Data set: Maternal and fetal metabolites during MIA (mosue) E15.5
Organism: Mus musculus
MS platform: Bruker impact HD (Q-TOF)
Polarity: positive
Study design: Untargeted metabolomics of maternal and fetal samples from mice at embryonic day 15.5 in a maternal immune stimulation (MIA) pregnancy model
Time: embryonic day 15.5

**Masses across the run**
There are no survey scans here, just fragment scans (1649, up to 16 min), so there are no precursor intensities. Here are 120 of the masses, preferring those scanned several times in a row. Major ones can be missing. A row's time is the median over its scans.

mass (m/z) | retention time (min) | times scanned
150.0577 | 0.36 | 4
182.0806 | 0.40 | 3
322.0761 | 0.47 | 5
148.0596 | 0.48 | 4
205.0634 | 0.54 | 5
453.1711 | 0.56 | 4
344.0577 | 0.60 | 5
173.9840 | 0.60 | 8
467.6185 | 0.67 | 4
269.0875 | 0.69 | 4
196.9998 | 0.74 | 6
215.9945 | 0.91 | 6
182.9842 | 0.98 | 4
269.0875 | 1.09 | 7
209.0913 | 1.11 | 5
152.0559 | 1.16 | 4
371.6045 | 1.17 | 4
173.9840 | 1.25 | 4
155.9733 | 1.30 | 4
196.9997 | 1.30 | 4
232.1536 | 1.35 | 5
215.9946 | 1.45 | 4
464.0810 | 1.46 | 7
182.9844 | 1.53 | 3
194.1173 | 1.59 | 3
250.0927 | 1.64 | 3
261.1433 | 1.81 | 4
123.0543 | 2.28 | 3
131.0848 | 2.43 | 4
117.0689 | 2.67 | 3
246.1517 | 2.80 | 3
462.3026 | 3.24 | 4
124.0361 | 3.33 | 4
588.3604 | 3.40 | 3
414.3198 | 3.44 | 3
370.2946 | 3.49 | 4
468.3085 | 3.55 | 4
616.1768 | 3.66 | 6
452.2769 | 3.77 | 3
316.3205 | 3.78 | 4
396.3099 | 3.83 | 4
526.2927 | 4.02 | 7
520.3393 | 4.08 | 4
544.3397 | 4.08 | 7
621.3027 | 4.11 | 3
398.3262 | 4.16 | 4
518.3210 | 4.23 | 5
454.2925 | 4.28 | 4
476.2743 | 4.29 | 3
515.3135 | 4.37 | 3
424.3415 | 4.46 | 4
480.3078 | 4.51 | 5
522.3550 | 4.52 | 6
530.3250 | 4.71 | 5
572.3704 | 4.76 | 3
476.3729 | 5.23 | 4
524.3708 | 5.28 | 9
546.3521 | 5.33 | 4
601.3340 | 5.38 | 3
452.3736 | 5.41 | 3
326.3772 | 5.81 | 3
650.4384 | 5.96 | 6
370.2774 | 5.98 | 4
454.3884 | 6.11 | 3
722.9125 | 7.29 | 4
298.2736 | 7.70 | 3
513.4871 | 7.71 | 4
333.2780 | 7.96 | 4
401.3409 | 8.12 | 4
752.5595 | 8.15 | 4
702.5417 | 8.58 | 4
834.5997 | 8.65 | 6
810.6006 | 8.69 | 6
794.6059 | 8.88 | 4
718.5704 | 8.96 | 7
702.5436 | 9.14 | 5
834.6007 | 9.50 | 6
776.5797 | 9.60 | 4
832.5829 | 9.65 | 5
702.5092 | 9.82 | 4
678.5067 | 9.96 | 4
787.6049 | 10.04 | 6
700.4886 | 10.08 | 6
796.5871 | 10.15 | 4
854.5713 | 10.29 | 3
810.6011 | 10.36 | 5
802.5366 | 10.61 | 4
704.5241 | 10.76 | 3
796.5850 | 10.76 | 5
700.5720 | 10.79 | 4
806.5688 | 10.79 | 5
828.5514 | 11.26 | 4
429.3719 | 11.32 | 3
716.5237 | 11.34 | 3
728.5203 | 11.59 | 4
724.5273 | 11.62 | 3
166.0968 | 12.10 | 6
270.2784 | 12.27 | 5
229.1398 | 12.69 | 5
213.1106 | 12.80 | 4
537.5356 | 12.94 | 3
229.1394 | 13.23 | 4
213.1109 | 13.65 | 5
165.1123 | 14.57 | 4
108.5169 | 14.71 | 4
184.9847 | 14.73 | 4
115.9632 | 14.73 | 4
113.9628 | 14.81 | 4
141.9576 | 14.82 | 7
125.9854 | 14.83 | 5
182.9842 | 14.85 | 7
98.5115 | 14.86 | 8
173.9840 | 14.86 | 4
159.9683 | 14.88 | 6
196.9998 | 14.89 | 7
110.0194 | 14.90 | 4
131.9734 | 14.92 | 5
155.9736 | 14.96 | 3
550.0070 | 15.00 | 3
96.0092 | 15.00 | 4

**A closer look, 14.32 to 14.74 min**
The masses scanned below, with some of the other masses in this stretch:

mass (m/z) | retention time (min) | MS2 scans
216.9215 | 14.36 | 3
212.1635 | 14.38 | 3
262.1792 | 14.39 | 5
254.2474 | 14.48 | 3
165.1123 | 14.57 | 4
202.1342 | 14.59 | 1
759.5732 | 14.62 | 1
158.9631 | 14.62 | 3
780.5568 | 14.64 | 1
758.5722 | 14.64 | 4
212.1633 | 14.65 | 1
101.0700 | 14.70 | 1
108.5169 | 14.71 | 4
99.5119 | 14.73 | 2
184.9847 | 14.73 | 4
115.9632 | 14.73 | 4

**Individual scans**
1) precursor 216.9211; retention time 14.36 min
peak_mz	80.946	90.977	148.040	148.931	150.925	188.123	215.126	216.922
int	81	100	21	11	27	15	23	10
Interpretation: Reads as inorganic or metal-containing ion. (p = 0.80)

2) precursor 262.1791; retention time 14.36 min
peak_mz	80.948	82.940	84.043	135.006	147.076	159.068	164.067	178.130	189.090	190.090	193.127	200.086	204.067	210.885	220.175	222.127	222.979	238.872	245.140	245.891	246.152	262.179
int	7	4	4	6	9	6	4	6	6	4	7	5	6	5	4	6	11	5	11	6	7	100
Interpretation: Ion formula probably C16H24NO2+.

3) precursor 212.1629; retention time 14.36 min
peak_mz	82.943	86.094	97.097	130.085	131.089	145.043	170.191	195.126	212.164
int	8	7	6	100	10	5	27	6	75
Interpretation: Ion formula probably C12H22NO2+. This scan alone may not settle the call. (p = 0.80).
Peaks:
  212.164 = C12H22NO2+ (precursor)
  130.085 = C6H12NO2+ (C6H10 lost)
Candidates for C12H21NO2 [M+H]+, with the chance of each:
  0.17 1-cyclohexylpiperidine-2-carboxylic acid, O=C(O)C1CCCCN1C1CCCCC1
  0.14 1-(cyclohexylamino)cyclopentane-1-carboxylic acid, O=C(O)C1(NC2CCCCC2)CCCC1
  0.04 cyclohexyl piperidine-2-carboxylate, O=C(OC1CCCCC1)C1CCCCN1
  0.65 other

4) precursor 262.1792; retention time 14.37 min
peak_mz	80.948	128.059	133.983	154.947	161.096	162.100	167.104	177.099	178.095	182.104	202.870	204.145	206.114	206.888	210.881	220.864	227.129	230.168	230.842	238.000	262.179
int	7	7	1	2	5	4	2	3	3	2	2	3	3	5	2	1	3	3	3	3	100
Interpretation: Ion formula probably C16H24NO2+. This scan alone may not settle the call.

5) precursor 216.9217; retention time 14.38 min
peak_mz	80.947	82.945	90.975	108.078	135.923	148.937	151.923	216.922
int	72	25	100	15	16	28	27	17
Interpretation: Likely salt cluster ion: C2H2O4ClNa4+. (p = 0.97)

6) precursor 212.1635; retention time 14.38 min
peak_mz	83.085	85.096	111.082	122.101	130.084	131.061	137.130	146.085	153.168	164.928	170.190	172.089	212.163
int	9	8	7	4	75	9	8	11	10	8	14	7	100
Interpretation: Ion formula C12H22NO2+; adduct and structure open. This scan alone may not settle the call.

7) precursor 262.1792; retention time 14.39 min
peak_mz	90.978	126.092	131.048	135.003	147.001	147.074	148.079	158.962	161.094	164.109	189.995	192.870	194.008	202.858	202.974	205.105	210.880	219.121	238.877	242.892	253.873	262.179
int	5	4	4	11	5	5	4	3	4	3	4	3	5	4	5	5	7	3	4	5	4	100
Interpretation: Ion formula probably C16H24NO2+.

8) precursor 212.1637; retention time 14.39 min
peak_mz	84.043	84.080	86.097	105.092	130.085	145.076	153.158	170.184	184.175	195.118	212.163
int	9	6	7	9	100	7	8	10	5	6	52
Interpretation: Ion C12H22NO2+, likely [M+H]+ of C12H21NO2; structure open. (p = 0.90).
Peaks:
  212.163 = C12H22NO2+ (precursor)
  130.085 = C6H12NO2+ (C6H10 lost)
  84.080 = C5H10N+
  84.043 = C4H6NO+

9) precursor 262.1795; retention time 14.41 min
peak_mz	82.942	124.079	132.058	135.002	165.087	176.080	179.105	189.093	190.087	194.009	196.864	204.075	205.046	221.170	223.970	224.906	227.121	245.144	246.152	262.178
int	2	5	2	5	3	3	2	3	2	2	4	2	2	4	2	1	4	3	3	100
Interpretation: Ion formula probably C16H24NO2+.

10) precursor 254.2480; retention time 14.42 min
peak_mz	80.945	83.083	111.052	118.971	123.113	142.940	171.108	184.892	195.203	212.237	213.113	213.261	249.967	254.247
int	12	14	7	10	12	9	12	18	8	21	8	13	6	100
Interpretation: Ion formula probably C16H32NO+.

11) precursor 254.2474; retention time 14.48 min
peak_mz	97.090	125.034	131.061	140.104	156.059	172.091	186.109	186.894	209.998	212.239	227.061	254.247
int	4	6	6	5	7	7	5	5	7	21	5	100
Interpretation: Ion formula probably C16H32NO+. This scan alone may not settle the call.

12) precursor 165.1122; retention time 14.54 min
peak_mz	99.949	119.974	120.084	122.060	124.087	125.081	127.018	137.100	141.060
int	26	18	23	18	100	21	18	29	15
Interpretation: Small ions: 125.081 C5H9N4+.

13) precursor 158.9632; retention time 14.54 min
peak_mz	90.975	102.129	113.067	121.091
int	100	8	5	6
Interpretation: Reads as salt cluster ion. This scan alone may not settle the call. (p = 0.95)

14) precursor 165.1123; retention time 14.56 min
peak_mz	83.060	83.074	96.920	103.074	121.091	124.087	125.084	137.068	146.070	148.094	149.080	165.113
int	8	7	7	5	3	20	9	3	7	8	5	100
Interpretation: Ion formula probably C8H13N4+. This scan alone may not settle the call.

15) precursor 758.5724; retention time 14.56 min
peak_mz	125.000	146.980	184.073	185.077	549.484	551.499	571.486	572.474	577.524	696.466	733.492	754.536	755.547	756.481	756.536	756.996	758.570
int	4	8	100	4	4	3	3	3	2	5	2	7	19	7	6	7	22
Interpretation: Ion C42H81NO8P+, likely [M+H]+ of C42H80NO8P; structure open. (p = 0.92).
Peaks:
  758.570 = C42H81NO8P+ (precursor)
  549.484 = C35H65O4+
  184.073 = C5H15NO4P+

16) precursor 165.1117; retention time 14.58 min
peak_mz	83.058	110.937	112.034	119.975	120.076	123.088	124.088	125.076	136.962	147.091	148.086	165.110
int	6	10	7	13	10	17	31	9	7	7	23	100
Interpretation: Ion formula probably C6H14N4Na+. The call may need more than this one scan.

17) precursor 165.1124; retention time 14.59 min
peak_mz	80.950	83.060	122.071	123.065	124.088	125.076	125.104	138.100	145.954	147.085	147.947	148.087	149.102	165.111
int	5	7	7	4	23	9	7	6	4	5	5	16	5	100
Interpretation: Ion formula probably C8H13N4+. This scan alone may not settle the call.

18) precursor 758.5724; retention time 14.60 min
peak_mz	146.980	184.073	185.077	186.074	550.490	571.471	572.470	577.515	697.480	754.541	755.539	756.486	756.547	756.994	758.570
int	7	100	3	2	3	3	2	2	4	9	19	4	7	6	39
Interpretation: Ion C42H81NO8P+, likely [M+H]+ of C42H80NO8P; structure open. (p = 0.94). Class: Glycerophospholipids.
Peaks:
  758.570 = C42H81NO8P+ (precursor)
  184.073 = C5H15NO4P+

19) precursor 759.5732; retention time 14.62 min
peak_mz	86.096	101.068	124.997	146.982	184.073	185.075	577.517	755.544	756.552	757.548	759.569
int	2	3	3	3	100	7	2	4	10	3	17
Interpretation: Tentatively the lipid PC 34:2 (C42H80NO8P, [M+H]+). What was isolated is the M+1 isotope of that ion. (p = 0.50)

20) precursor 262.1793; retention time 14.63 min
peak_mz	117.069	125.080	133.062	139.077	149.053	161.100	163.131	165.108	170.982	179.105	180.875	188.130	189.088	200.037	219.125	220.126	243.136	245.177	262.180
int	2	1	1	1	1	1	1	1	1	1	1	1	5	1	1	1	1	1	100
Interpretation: Ion C16H24NO2+, likely [M+H]+ of C16H23NO2; structure open.

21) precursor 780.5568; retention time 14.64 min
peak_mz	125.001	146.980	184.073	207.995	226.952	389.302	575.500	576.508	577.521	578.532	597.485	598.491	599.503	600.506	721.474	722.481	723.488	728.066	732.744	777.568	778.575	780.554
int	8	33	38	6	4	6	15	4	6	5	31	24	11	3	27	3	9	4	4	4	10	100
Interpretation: Tentatively the lipid PC 36:5 (C44H78NO8P, [M+H]+). (p = 0.55).
Peaks:
  780.554 = C44H79NO8P+ (precursor)
  723.488 = C41H72O8P+ (C3H7N lost)
  721.474 = C41H70O8P+ (C3H9N lost)
  598.491 = C35H69NO4P+
  577.521 = C40H67NO+•
  575.500 = C37H67O4+
  389.302 = C25H41O3+
  184.073 = C5H15NO4P+

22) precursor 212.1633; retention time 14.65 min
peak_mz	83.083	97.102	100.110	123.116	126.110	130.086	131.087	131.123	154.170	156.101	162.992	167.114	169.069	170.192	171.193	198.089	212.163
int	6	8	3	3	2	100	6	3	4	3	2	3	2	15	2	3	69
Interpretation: Ion C12H22NO2+, likely [M+H]+ of C12H21NO2; structure open. This scan alone may not settle the call. (p = 0.80).
Peaks:
  212.163 = C12H22NO2+ (precursor)
  130.086 = C6H12NO2+ (C6H10 lost)
Candidates for C12H21NO2 [M+H]+, with the chance of each:
  0.13 1-(cyclohexylamino)cyclopentane-1-carboxylic acid, O=C(O)C1(NC2CCCCC2)CCCC1
  0.04 cyclohexyl piperidine-2-carboxylate, O=C(OC1CCCCC1)C1CCCCN1
  0.03 cyclohexyl piperidine-1-carboxylate, O=C(OC1CCCCC1)N1CCCCC1
  0.80 other

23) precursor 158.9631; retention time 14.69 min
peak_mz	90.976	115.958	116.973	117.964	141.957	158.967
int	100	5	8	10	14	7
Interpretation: Reads as salt cluster ion. This scan alone may not settle the call. (p = 0.93)

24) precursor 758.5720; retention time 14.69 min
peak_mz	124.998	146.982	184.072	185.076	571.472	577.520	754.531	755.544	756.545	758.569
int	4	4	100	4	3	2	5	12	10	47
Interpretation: Ion C42H81NO8P+, likely [M+H]+ of C42H80NO8P; structure open. (p = 0.94).
Peaks:
  758.569 = C42H81NO8P+ (precursor)
  184.072 = C5H15NO4P+

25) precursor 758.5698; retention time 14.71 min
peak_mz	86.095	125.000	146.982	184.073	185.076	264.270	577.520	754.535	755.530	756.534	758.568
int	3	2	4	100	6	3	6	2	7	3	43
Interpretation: Ion C42H81NO8P+, likely [M+H]+ of C42H80NO8P; structure open. This scan alone may not settle the call. (p = 0.88).
Peaks:
  758.568 = C42H81NO8P+ (precursor)
  184.073 = C5H15NO4P+

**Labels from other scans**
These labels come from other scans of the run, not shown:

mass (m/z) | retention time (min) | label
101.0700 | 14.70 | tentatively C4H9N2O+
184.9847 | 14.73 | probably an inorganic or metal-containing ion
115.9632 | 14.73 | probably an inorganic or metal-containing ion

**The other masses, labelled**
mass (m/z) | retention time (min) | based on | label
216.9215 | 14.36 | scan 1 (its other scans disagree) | probably an inorganic or metal-containing ion
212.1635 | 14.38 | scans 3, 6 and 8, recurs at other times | probably C12H21NO2 [M+H]+ (perhaps background, or a peak's tail)
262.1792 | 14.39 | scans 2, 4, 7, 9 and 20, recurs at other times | probably C16H23NO2 [M+H]+ (perhaps background, or a peak's tail)
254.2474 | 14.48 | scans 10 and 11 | tentatively C16H32NO+
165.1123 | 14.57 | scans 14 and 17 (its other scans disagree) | tentatively C8H13N4+
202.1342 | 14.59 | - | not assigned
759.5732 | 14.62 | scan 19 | perhaps an isotope peak of C42H81NO8P+
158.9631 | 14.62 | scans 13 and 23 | probably a salt cluster ion
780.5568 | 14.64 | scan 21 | tentatively PC 36:5, C44H78NO8P [M+H]+
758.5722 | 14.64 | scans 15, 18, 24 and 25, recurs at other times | probably C42H80NO8P [M+H]+ (perhaps background, or a peak's tail)
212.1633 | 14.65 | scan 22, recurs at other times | probably C12H21NO2 [M+H]+ (perhaps background, or a peak's tail)
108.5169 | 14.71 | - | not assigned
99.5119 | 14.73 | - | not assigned